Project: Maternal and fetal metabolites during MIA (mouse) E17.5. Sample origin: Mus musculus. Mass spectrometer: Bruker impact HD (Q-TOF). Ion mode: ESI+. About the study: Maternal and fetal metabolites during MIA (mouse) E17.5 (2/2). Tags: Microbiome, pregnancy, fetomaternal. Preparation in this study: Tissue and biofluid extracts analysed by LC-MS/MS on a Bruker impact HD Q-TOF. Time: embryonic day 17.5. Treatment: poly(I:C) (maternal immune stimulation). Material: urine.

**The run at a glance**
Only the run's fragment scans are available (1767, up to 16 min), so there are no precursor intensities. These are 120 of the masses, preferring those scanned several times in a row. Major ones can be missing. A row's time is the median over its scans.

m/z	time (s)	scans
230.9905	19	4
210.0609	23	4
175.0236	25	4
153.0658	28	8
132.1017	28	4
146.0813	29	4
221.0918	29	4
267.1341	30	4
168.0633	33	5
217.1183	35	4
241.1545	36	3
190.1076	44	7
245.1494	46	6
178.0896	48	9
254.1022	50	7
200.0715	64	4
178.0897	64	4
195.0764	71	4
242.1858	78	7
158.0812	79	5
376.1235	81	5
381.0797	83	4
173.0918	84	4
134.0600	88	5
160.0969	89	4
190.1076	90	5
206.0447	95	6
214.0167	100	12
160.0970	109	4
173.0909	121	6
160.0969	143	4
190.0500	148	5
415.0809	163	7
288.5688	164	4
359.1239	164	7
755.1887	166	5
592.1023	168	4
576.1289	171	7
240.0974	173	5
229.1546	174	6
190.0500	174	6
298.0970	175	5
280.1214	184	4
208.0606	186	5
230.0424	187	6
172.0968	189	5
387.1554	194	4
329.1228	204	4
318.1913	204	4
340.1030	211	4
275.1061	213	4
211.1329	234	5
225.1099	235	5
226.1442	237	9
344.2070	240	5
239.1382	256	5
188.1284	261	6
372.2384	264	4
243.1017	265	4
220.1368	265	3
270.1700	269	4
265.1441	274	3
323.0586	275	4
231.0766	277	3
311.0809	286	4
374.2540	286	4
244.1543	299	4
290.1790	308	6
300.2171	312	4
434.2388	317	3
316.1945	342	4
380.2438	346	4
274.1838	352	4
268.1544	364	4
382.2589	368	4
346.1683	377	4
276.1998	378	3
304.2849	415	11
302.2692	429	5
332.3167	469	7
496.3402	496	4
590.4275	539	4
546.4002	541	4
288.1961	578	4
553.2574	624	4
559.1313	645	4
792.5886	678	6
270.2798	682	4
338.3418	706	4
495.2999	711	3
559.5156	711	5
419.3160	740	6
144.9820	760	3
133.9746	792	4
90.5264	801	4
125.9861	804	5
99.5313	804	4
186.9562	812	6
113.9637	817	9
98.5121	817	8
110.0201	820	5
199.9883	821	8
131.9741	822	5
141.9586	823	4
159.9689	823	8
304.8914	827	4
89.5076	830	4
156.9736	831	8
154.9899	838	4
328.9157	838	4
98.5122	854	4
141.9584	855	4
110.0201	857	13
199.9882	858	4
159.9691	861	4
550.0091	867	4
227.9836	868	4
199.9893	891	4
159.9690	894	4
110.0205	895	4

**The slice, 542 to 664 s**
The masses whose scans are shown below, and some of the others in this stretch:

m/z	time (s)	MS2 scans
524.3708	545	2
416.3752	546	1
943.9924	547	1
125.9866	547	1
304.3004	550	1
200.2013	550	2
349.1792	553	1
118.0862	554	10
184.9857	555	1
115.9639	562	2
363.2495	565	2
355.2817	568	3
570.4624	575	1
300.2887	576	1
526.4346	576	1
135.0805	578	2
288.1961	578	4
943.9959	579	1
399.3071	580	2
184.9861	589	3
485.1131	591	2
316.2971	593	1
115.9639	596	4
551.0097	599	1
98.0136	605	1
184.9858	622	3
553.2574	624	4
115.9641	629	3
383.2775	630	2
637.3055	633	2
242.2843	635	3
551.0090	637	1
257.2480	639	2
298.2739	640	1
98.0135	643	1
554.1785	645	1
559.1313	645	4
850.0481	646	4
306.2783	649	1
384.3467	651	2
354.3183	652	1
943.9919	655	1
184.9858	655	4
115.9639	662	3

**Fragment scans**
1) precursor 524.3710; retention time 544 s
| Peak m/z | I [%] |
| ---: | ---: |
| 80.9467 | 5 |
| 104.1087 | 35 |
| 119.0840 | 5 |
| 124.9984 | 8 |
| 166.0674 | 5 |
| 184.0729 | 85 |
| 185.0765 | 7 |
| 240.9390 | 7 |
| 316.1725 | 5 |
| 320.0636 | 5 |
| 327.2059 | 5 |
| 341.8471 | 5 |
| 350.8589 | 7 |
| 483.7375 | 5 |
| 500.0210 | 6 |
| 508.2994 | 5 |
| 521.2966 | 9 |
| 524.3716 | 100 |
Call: Composition C26H55NO7P+; not identified further. (p = 1.00).
Peak assignments: 524.3716 = precursor | 184.0729 = C5H15NO4P+

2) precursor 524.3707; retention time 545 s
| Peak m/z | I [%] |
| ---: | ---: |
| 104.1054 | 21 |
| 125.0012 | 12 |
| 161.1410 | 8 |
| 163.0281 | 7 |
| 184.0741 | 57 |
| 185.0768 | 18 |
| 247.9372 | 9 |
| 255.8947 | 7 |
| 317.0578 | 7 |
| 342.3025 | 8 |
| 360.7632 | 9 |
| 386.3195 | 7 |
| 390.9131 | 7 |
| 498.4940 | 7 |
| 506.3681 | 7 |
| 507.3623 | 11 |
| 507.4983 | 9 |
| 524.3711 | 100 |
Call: Composition C26H55NO7P+; not identified further.

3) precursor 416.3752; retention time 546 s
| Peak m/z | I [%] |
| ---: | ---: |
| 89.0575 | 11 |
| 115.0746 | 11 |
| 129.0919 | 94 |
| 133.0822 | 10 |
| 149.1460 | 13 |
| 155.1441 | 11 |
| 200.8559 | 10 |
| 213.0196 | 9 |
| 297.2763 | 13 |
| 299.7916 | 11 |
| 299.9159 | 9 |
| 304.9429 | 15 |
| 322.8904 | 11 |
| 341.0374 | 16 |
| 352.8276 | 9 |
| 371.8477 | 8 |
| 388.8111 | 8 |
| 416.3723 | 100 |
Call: Best ion formula, uncertain: C24H50NO4+. This scan alone may not settle the call. (p = 0.82).
Peak assignments: 416.3723 = precursor | 297.2763 = C19H37O2+ | 155.1441 = C10H19O+ | 129.0919 = C7H13O2+ | 115.0746 = C6H11O2+

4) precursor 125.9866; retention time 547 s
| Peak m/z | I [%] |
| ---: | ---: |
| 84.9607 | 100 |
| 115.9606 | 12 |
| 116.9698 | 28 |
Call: Likely inorganic or metal-containing ion. (p = 0.80)

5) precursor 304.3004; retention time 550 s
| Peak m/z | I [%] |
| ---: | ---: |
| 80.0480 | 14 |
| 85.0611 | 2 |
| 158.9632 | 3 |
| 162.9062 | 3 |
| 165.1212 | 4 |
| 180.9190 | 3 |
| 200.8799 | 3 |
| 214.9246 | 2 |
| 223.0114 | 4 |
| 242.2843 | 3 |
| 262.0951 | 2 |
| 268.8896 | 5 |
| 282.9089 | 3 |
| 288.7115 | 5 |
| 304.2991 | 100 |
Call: Composition C21H38N+; not identified further.

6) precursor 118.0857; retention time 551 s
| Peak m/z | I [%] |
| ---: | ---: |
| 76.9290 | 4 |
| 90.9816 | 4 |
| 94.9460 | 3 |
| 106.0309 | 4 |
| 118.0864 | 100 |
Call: Composition C5H12NO2+; not identified further. This scan alone may not settle the call.

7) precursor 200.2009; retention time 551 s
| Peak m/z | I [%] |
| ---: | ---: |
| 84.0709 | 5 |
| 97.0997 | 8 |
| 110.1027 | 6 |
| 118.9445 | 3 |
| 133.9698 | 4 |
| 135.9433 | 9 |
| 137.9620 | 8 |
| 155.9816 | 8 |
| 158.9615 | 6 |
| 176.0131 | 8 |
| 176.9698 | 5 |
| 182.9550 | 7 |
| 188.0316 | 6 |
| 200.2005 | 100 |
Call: Best ion formula, uncertain: C12H26NO+.

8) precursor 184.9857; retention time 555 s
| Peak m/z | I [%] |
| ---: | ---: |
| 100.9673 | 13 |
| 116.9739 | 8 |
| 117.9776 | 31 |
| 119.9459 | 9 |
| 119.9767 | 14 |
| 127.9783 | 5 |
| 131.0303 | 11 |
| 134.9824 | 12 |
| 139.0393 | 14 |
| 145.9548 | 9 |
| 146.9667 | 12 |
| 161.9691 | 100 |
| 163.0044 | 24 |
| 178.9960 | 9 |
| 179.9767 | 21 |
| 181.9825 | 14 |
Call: Likely inorganic or metal-containing ion. This scan alone may not settle the call. (p = 0.78)

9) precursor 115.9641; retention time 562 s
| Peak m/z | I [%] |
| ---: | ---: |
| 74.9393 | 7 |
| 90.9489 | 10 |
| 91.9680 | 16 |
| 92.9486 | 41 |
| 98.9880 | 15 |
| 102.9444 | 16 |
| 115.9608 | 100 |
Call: Likely inorganic or metal-containing ion. This scan alone may not settle the call. (p = 0.74)

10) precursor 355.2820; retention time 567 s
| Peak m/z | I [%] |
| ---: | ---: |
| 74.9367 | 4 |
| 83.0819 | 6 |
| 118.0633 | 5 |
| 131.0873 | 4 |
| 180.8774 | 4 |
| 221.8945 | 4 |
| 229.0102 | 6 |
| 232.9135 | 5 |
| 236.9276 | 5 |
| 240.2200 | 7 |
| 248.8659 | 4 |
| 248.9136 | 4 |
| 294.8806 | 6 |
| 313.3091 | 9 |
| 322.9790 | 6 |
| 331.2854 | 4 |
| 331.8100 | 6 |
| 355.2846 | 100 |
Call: Best ion formula, uncertain: C21H39O4+. This scan alone may not settle the call.

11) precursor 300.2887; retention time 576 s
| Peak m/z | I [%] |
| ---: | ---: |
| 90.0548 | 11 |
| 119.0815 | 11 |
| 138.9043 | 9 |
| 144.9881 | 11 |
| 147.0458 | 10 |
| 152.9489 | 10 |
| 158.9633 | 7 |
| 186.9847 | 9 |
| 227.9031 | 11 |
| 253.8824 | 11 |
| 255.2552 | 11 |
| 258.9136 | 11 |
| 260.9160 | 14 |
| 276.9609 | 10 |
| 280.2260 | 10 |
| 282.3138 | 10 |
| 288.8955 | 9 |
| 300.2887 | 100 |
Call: Best ion formula, uncertain: C18H38NO2+. This scan alone may not settle the call.

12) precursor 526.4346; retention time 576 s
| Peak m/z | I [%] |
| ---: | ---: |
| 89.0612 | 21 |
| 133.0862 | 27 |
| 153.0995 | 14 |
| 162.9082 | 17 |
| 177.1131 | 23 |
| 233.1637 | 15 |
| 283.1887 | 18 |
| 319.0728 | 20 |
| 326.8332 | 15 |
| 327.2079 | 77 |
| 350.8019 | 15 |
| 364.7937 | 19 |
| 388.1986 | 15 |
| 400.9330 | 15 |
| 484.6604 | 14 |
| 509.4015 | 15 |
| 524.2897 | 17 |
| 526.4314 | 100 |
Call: Best ion formula, uncertain: C27H60NO8+. This spectrum alone may not be enough to confirm it.

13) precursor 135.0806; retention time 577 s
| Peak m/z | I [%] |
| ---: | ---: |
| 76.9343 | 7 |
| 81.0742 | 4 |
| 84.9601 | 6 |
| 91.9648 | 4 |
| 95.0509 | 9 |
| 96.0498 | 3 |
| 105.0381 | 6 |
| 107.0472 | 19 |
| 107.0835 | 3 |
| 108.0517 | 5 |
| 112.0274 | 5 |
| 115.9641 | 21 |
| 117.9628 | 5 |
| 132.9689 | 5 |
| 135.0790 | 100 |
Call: Best ion formula, uncertain: C9H11O+.

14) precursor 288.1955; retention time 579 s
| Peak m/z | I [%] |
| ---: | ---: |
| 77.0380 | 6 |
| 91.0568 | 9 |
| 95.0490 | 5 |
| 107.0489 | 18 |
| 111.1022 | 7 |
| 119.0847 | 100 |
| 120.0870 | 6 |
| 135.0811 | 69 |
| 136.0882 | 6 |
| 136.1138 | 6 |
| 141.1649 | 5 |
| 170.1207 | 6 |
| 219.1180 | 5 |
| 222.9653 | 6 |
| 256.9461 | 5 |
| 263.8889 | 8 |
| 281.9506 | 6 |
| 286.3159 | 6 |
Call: Best ion formula, uncertain: C18H26NO2+. (p = 0.51).
Chance of each structure for C18H22O2 [M+NH4]+: Dicumyl peroxide, CC(C)(OOC(C)(C)c1ccccc1)c1ccccc1 0.14 | none of these 0.86
Peak assignments: 141.1649 = C10H21+ | 135.0811 = C9H11O+ | 119.0847 = C9H11+ | 107.0489 = C7H7O+ | 95.0490 = C6H7O+ | 77.0380 = C6H5+

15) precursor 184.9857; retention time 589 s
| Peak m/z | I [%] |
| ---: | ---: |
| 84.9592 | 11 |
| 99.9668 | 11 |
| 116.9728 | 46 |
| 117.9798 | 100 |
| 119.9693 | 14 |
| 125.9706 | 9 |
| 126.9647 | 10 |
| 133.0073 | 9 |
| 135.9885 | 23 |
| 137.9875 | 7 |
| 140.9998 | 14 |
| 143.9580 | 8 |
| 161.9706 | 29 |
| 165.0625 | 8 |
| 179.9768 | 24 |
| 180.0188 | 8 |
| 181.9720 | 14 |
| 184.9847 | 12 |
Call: Likely inorganic or metal-containing ion. (p = 0.80)

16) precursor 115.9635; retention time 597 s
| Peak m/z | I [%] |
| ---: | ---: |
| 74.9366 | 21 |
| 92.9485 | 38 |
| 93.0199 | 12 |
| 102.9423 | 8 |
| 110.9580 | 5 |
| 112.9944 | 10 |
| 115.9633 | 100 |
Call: Likely inorganic or metal-containing ion. (p = 0.80)

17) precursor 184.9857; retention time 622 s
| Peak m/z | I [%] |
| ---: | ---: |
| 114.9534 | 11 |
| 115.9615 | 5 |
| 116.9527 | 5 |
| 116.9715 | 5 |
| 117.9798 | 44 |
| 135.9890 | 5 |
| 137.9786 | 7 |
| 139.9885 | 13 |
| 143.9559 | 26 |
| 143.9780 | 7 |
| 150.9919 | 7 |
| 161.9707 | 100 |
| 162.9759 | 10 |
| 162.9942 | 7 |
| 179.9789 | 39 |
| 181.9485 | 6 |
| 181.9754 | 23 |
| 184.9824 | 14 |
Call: Likely inorganic or metal-containing ion. (p = 0.80)

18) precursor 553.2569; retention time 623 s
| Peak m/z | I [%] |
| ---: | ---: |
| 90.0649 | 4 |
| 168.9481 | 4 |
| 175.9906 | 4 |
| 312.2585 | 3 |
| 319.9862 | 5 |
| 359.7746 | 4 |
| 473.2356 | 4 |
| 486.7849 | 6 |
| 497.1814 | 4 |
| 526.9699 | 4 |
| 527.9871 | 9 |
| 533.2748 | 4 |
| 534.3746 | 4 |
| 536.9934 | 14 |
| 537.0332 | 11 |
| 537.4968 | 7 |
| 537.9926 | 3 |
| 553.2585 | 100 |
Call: Best ion formula, uncertain: C34H34N4NaO2+. Another ion of the same compound would help confirm this.

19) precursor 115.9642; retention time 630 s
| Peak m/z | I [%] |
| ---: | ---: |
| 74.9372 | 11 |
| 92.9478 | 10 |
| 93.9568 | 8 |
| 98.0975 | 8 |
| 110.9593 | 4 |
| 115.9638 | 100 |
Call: Likely inorganic or metal-containing ion. This scan alone may not settle the call. (p = 0.62)

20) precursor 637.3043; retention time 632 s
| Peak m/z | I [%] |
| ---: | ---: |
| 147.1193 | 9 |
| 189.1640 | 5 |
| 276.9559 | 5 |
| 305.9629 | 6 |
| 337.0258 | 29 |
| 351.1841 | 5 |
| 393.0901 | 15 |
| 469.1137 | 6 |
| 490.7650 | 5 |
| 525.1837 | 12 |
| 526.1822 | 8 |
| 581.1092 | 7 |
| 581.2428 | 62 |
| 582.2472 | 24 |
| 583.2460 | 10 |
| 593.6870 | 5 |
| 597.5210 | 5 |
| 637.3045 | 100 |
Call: Best ion formula, uncertain: C33H51O8P2+. (p = 0.58).
Chance of each structure for C33H50O8P2 [M+H]+: CC(C)(C)c1ccc(OP2(=O)OCC3(CO2)COP(=O)(Oc2ccc(C(C)(C)C)cc2C(C)(C)C)OC3)c(C(C)(C)C)c1 0.27 | none of these 0.73
Peak assignments: 637.3045 = precursor | 581.2428 = C29H43O8P2+ (loss of C4H8) | 525.1837 = C25H35O8P2+ | 469.1137 = C21H27O8P2+ | 351.1841 = C16H33O4P2+ | 189.1640 = C14H21+

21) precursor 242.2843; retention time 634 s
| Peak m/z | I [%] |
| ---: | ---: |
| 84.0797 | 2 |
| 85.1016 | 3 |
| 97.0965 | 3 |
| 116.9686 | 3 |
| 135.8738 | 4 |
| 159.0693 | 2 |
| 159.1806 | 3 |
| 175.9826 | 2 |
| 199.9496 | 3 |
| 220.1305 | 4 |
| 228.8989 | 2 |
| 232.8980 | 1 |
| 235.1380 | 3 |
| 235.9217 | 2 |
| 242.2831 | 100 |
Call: Best ion formula, uncertain: C16H36N+.

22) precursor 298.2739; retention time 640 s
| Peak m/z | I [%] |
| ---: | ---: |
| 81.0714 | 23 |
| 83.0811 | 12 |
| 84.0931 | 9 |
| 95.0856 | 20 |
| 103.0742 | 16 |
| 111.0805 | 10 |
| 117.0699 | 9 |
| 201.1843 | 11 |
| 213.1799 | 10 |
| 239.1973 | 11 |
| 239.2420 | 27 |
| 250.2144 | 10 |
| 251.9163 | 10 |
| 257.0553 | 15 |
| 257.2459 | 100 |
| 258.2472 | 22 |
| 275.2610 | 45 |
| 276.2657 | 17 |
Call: Best ion formula, uncertain: C18H36NO2+.

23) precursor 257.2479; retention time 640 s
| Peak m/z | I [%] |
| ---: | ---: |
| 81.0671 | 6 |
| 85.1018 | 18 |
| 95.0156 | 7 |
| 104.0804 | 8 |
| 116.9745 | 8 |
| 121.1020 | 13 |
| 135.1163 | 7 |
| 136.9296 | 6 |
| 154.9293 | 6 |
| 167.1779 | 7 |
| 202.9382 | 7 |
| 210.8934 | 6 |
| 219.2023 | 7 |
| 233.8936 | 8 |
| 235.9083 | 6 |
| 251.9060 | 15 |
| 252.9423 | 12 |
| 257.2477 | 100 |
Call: Best ion formula, uncertain: C16H33O2+.

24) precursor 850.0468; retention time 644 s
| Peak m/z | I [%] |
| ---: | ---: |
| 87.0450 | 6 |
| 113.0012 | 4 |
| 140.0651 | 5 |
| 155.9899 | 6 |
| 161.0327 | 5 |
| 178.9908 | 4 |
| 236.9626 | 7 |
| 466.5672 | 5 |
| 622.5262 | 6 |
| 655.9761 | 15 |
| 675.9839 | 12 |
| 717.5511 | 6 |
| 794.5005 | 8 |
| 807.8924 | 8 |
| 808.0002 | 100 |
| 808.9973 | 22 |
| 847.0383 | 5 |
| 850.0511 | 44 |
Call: Mass differences fit C3H6 to 808.0002. By mass alone: 87.0450 C4H7O2+.

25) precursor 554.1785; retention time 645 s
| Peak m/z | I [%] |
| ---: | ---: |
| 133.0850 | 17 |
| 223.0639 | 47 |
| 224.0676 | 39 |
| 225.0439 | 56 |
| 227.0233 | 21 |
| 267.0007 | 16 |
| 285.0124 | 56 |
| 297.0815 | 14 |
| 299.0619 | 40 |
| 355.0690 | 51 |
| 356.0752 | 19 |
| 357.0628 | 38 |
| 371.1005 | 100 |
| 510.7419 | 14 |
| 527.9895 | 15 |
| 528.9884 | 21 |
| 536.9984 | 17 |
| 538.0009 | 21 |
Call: Likely siloxane background ion. This scan alone may not settle the call. (p = 0.93)

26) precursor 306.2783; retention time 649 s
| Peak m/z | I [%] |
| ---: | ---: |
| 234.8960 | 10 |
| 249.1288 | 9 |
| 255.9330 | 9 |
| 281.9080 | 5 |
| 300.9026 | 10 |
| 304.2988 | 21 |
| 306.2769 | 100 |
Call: Best ion formula, uncertain: C18H37NNaO+. Another ion of the same compound would help confirm this.

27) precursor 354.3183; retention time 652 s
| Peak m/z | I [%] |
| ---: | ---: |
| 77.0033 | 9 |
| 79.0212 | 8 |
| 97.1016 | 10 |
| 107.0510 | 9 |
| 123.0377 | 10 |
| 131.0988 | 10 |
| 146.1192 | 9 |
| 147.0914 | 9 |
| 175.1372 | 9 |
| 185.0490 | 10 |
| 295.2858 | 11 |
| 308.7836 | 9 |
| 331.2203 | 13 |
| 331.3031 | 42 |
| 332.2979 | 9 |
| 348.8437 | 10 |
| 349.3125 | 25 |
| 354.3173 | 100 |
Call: By mass alone: 147.0914 C9H11N2+, 97.1016 C7H13+.

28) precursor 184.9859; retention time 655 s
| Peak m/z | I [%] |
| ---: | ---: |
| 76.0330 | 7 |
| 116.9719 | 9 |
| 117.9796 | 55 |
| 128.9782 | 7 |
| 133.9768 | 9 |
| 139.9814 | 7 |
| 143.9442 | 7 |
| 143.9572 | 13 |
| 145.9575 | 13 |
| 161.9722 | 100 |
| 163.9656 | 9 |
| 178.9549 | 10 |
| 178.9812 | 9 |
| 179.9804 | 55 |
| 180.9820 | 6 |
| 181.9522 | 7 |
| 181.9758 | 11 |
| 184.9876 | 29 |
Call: Likely inorganic or metal-containing ion. (p = 0.80)

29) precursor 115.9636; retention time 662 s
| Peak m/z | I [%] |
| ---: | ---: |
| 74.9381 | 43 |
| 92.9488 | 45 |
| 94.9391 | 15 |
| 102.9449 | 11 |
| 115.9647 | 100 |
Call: Likely inorganic or metal-containing ion. (p = 0.80)

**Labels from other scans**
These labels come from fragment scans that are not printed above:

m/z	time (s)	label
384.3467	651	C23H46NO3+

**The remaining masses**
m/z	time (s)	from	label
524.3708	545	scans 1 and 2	C26H55NO7P+
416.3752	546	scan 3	tentatively C24H50NO4+
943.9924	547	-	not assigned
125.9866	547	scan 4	probably an inorganic or metal-containing ion
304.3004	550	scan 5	probably C21H38N+
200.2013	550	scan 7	tentatively C12H26NO+
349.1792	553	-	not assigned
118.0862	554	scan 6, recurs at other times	probably C5H12NO2+ (perhaps background, or a peak's tail)
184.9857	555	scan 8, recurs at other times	probably an inorganic or metal-containing ion (perhaps background, or a peak's tail)
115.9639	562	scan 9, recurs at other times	probably an inorganic or metal-containing ion (perhaps background, or a peak's tail)
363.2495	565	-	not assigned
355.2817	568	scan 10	tentatively C21H39O4+
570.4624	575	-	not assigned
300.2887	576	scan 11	tentatively C18H38NO2+
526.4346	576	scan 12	tentatively C27H60NO8+
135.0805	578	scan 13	tentatively C9H11O+
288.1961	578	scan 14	tentatively C18H26NO2+
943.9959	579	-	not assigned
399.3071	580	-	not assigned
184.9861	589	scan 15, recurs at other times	probably an inorganic or metal-containing ion (perhaps background, or a peak's tail)
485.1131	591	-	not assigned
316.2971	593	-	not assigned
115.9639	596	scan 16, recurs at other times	probably an inorganic or metal-containing ion (perhaps background, or a peak's tail)
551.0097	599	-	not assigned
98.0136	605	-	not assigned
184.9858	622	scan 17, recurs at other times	probably an inorganic or metal-containing ion (perhaps background, or a peak's tail)
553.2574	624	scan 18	tentatively C34H34N4NaO2+
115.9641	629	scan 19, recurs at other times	probably an inorganic or metal-containing ion (perhaps background, or a peak's tail)
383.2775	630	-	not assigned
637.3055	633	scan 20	tentatively C33H51O8P2+
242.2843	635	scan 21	tentatively C16H36N+
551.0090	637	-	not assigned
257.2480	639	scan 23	tentatively C16H33O2+
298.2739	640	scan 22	tentatively C18H36NO2+
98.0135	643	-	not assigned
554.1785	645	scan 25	probably a siloxane background ion
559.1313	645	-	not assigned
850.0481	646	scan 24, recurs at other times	not assigned (perhaps background, or a peak's tail)
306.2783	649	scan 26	tentatively C18H37NNaO+
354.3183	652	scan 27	not assigned
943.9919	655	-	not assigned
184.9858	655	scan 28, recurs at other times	probably an inorganic or metal-containing ion (perhaps background, or a peak's tail)
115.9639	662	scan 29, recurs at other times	probably an inorganic or metal-containing ion (perhaps background, or a peak's tail)